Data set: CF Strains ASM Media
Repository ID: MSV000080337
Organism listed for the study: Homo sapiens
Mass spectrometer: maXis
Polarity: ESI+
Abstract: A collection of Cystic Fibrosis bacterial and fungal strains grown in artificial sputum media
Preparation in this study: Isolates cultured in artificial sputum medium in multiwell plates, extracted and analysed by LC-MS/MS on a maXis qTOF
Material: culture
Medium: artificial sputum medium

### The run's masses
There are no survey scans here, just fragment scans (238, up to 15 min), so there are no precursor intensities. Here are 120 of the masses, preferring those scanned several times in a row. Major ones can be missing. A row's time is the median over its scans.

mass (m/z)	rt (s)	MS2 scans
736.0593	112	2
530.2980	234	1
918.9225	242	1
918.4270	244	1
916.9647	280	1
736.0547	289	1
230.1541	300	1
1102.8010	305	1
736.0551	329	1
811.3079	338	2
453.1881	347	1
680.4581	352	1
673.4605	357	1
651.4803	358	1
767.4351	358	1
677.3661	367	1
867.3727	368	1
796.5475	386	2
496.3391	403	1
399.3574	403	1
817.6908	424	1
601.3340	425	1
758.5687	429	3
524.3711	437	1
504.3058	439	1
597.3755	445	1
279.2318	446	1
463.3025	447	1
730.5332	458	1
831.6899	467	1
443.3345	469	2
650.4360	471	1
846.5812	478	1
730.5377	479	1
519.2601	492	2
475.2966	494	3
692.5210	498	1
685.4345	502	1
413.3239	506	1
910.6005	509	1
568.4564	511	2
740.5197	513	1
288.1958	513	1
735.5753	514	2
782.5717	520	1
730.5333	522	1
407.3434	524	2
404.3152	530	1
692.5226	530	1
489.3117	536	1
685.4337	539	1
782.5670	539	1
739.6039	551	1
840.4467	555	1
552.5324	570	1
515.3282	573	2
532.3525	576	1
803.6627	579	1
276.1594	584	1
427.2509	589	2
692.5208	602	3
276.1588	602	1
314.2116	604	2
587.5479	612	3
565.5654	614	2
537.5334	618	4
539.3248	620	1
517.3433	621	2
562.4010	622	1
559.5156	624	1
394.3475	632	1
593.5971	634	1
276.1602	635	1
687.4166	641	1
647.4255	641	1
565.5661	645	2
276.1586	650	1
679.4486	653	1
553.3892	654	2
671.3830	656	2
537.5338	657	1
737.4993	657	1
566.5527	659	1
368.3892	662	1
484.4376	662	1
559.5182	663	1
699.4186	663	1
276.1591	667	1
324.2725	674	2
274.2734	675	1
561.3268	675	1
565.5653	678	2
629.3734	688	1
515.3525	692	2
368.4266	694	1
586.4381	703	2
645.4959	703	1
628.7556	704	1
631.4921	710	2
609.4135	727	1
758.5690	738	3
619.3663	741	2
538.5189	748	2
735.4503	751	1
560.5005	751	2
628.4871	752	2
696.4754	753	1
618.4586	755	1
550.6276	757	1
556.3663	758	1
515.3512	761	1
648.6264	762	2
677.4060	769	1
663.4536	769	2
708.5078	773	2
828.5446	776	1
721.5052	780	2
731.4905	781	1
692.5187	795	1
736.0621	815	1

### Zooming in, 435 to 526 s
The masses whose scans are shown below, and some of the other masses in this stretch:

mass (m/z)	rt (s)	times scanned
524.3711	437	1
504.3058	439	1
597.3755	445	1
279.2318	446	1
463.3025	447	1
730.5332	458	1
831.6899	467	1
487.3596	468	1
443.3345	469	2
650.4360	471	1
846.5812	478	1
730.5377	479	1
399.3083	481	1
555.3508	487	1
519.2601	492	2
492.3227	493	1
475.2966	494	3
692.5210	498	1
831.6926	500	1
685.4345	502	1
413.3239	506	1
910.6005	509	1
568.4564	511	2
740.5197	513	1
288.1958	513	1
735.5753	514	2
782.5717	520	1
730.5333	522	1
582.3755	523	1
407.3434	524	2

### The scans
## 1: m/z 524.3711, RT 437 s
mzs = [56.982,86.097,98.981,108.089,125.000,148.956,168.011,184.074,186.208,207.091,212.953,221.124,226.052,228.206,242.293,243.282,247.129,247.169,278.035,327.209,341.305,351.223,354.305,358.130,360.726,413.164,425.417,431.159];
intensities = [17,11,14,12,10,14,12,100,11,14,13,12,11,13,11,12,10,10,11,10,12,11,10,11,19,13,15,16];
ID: Composition C26H55NO7P+; not identified further. Some main peaks are unassigned, so the spectrum may be mixed.

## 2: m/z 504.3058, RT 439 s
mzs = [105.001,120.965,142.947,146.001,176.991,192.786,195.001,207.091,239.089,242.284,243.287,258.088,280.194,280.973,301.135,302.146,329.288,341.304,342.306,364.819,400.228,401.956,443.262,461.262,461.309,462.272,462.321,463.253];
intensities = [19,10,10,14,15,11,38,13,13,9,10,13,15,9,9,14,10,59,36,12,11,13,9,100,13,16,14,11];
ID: Probably LPE 18:0, C23H48NO7P, as [M+Na]+.
Fragment ions: 146.001 = C4H5NO3P+ | 176.991 = C3H7NaO5P+ | 242.284 = C16H36N+ | 341.304 = C21H41O3+ | 461.262 = C21H43NaO7P+ (C2H5N lost)

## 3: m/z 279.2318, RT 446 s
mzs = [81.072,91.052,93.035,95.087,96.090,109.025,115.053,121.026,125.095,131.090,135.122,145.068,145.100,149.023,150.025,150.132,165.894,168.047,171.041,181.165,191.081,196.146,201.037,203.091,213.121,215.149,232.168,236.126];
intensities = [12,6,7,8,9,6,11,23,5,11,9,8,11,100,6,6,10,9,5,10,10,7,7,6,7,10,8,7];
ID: Best ion formula, uncertain: C18H31O2+. This scan alone may not settle the call. Some main peaks are unassigned, so the spectrum may be mixed.

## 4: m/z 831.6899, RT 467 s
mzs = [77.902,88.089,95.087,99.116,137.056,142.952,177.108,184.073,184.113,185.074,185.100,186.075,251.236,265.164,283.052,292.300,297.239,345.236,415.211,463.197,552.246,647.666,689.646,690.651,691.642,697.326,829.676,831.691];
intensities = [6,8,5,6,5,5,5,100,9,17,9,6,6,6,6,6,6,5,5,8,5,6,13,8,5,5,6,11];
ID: A weak lead: SM 42:1;O3, C47H95N2O7P, [M+H]+. This scan alone may not settle the call.
Fragment ions: 95.087 = C7H11+ | 99.116 = C7H15+ | 137.056 = C3H9N2O4+ | 142.952 = C4O4P+ | 184.073 = C5H15NO4P+ | 184.113 = C13H14N+ | 251.236 = C17H31O+ | 292.300 = C20H38N+ | 690.651 = C41H89NO4P+ | 831.691 = C47H96N2O7P+ precursor

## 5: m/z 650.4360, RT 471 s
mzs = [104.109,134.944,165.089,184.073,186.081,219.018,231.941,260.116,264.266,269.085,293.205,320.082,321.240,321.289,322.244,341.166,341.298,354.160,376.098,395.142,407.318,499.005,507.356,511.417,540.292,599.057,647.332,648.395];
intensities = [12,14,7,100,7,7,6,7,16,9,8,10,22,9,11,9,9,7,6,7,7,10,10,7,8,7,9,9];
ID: Probably PC 25:1;O, C33H64NO9P, as [M+H]+. This scan alone may not settle the call.
Fragment ions: 184.073 = C5H15NO4P+ | 321.240 = C20H33O3+ | 407.318 = C25H43O4+

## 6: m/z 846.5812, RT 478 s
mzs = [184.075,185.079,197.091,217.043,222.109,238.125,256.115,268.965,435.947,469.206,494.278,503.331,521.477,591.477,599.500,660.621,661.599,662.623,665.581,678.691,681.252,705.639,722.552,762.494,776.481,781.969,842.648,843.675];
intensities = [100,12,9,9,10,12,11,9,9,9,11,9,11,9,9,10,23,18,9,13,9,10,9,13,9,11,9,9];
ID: Best ion formula, uncertain: C47H86KNO7P+. Another ion of the same compound would help confirm this.
Fragment ions: 494.278 = C25H46KNO4P+ | 762.494 = C45H74KNO4P+

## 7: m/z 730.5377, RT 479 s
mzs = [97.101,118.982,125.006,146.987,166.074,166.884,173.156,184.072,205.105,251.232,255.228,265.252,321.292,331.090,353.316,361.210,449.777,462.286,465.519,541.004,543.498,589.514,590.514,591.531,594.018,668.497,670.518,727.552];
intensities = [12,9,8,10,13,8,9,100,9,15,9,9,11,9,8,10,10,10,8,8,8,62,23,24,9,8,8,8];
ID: Best ion formula, uncertain: C40H77NO8P+.
Fragment ions: 97.101 = C7H13+ | 184.072 = C5H15NO4P+ | 265.252 = C18H33O+ | 543.498 = C33H67O5+ | 590.514 = C37H68NO4+ | 668.497 = C38H71NO6P+ (C2H6O2 lost) | 670.518 = C38H73NO6P+ (C2H4O2 lost)

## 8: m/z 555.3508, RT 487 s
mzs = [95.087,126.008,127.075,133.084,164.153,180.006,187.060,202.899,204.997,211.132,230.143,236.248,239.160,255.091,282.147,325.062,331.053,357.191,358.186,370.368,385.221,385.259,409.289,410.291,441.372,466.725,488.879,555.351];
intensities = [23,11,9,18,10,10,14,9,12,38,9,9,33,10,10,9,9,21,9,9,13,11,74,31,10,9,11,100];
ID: Composition C28H52NaO9+; not identified further. This scan alone may not settle the call.

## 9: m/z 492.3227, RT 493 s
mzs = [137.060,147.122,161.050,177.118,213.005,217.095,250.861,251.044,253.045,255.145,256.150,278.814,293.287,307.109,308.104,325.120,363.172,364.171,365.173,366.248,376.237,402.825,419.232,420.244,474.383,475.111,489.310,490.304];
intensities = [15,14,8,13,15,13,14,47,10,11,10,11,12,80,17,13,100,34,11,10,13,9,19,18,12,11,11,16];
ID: Best ion formula, uncertain: C30H42N3O3+.
Fragment ions: 137.060 = C8H9O2+ | 307.109 = C18H15N2O3+ | 308.104 = C17H14N3O3+ | 363.172 = C22H23N2O3+ | 376.237 = C24H30N3O+ | 419.232 = C26H31N2O3+ (C4H11N lost)

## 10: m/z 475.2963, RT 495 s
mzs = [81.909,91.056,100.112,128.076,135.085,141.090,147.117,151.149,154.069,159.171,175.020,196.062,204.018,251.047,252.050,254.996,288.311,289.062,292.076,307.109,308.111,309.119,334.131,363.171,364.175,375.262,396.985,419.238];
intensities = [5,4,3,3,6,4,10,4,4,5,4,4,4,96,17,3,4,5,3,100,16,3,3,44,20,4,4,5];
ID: Best ion formula, uncertain: C28H44O4P+. This scan alone may not settle the call.
Chance of each structure for C28H43O4P [M+H]+: CC(C)(C)CC(C)(C)c1ccc(OP(=O)(O)Oc2ccc(C(C)(C)CC(C)(C)C)cc2)cc1, p=0.15 | bis(4-tert-butylphenyl) 2-ethylhexyl phosphate, CCCCC(CC)COP(=O)(Oc1ccc(C(C)(C)C)cc1)Oc1ccc(C(C)(C)C)cc1, p=0.10 | bis(2,4-ditert-butylphenyl) hydrogen phosphate, CC(C)(C)c1ccc(OP(=O)(O)Oc2ccc(C(C)(C)C)cc2C(C)(C)C)c(C(C)(C)C)c1, p=0.04 | bis(4-octylphenyl) hydrogen phosphate, CCCCCCCCc1ccc(OP(=O)(O)Oc2ccc(CCCCCCCC)cc2)cc1, p=0.03 | none of these, p=0.68
Fragment ions: 147.117 = C11H15+ | 307.109 = C16H20O4P+ | 363.171 = C20H28O4P+ | 419.238 = C24H36O4P+ (C4H8 lost)

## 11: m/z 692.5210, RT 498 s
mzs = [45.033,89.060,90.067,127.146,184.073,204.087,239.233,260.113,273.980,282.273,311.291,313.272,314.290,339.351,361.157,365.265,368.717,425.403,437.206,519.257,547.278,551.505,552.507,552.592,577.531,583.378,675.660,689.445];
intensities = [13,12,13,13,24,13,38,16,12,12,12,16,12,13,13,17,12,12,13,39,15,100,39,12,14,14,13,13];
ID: Composition C37H75NO8P+; not identified further.

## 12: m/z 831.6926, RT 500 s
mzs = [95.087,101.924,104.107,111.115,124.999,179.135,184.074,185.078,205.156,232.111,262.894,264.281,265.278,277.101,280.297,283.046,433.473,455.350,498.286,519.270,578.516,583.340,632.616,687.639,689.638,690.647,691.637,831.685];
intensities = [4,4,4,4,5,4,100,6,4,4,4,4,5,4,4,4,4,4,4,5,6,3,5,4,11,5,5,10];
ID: Likely formula C47H95N2O7P ([M+H]+, ion C47H96N2O7P+).
Fragment ions: 95.087 = C7H11+ | 104.107 = C5H14NO+ | 184.074 = C5H15NO4P+ | 205.156 = C9H21N2O3+ | 578.516 = C36H68NO4+

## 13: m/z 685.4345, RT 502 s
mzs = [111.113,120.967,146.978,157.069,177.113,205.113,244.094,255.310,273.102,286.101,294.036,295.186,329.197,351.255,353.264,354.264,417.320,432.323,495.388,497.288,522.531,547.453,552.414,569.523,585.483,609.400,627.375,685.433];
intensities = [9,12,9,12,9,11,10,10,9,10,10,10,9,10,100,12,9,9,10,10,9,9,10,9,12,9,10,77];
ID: Best ion formula, uncertain: C42H63NaO4P+. Another ion of the same compound would help confirm this.

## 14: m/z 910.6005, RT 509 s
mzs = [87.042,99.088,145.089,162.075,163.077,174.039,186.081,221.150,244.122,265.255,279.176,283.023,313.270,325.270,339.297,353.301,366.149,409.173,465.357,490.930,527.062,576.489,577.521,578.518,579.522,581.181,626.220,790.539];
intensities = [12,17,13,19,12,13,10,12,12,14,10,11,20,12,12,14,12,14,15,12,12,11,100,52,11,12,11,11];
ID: Best ion formula, uncertain: C46H89NO14P+.
Chance of each structure for C46H88NO14P [M+H]+: CCCCCCC=CCCCCCCCCCC(=O)OCC(COP(=O)(O)OCC(CO)OC1OC(CO)C(O)C(O)C1N)OC(=O)CCCCCCCCCCCCCCC, p=0.20 | none of these, p=0.80
Fragment ions: 162.075 = C6H12NO4+ | 174.039 = C6H8NO5+ | 279.176 = C20H23O+ | 465.357 = C28H49O5+ | 577.521 = C37H69O4+

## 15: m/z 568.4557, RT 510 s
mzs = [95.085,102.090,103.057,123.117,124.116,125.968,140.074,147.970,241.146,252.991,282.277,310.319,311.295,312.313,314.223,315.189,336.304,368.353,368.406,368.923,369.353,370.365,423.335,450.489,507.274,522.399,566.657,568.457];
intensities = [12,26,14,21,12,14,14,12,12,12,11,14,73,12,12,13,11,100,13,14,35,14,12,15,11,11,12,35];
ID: Likely formula C33H61NO6 ([M+H]+, ion C33H62NO6+). This scan alone may not settle the call.
Chance of each structure for C33H61NO6 [M+H]+: CCCCCCCCCCCCCCCCCC(=O)OCCN1C(C)(C)CC(OC(=O)CCC(=O)O)CC1(C)C (in silico), p=0.18 | none of these, p=0.82
Fragment ions: 95.085 = C7H11+ | 102.090 = C5H12NO+ | 123.117 = C9H15+ | 282.277 = C18H36NO+ | 311.295 = C20H39O2+ | 368.353 = C23H46NO2+ | 370.365 = C23H48NO2+ | 568.457 = C33H62NO6+ precursor

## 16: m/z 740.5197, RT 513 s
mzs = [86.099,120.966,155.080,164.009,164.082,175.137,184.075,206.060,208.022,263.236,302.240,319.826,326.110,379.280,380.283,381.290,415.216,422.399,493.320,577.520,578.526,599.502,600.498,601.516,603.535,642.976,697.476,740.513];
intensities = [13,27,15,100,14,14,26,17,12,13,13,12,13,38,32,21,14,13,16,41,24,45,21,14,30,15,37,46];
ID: Best ion formula, uncertain: C39H76NNaO8P+.
Fragment ions: 164.009 = C2H8NNaO4P+ | 206.060 = C14H8NO+ | 379.280 = C21H40NaO4+ | 599.502 = C37H68NaO4+ | 601.516 = C37H70NaO4+ | 603.535 = C37H72NaO4+ | 697.476 = C37H71NaO8P+ (C2H5N lost) | 740.513 = C39H76NNaO8P+ precursor

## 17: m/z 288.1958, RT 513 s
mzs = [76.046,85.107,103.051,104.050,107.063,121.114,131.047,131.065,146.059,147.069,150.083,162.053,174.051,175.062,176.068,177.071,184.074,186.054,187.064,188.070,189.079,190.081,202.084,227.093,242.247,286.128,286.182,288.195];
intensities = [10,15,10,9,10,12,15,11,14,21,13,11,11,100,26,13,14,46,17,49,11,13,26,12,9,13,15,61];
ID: Composition C18H26NO2+; not identified further.

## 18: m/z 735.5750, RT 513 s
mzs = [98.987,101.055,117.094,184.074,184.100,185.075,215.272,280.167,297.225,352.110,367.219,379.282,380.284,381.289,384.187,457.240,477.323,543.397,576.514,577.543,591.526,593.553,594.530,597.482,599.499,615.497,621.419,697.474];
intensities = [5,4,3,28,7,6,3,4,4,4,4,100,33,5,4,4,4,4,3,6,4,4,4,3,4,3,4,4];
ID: Best ion formula, uncertain: C42H80NaO8+. This scan alone may not settle the call.

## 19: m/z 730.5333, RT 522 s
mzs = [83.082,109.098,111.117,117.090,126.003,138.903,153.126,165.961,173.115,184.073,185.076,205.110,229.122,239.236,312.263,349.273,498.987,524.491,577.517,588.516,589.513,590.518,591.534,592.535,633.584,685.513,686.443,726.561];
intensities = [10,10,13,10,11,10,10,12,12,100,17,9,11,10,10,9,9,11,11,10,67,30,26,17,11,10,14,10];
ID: Best ion formula, uncertain: C40H77NO8P+.
Fragment ions: 111.117 = C8H15+ | 117.090 = C6H13O2+ | 184.073 = C5H15NO4P+ | 229.122 = C15H17O2+ | 239.236 = C16H31O+ | 349.273 = C22H37O3+ | 577.517 = C37H69O4+ | 591.534 = C38H71O4+ | 685.513 = C39H74O7P+ (CH3NO lost)

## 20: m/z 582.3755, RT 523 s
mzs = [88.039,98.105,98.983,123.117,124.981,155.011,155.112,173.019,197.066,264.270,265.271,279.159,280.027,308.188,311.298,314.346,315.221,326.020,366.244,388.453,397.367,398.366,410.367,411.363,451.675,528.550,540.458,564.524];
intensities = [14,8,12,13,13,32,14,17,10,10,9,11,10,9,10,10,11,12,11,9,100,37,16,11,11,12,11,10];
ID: A weak lead: PS O-22:0, C28H56NO9P, [M+H]+.
Fragment ions: 88.039 = C3H6NO2+ | 98.983 = H4O4P+ | 123.117 = C9H15+ | 155.011 = C3H8O5P+ | 264.270 = C18H34N+ | 279.159 = C16H23O4+ | 308.188 = C17H26NO4+ | 397.367 = C25H49O3+ | 398.366 = C24H48NO3+

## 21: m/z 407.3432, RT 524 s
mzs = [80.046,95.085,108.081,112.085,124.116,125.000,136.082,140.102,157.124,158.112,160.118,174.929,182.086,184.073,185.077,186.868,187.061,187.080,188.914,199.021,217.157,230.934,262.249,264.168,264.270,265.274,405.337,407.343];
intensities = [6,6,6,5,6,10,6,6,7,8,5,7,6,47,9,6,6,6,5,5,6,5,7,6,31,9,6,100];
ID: Fragments with one fitting formula: 108.081 C7H10N+.

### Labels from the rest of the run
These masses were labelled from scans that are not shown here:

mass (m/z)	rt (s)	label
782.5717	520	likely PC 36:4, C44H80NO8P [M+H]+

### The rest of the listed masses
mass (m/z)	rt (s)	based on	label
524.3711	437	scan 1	probably C26H55NO7P+ (the spectrum may be mixed)
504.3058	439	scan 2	likely LPE 18:0, C23H48NO7P [M+Na]+
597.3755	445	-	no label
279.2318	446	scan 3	tentatively C18H31O2+ (the spectrum may be mixed)
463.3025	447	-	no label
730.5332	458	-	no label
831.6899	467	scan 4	tentatively SM 42:1;O3, C47H95N2O7P [M+H]+
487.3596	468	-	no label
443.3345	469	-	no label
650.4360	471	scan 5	likely PC 25:1;O, C33H64NO9P [M+H]+
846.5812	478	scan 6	tentatively C47H86KNO7P+
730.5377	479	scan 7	tentatively C40H77NO8P+
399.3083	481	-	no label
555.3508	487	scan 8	probably C28H52NaO9+
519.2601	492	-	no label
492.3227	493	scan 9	tentatively C30H42N3O3+
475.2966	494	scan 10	tentatively C28H44O4P+
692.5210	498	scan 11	probably C37H75NO8P+
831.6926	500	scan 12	probably C47H95N2O7P [M+H]+
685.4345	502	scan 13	tentatively C42H63NaO4P+
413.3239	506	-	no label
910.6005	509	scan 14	tentatively C46H89NO14P+
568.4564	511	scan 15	probably C33H61NO6 [M+H]+
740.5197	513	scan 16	tentatively C39H76NNaO8P+
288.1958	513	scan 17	probably C18H26NO2+
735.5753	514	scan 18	tentatively C42H80NaO8+
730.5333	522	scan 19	tentatively C40H77NO8P+
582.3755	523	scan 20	tentatively PS O-22:0, C28H56NO9P [M+H]+
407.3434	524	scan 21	no label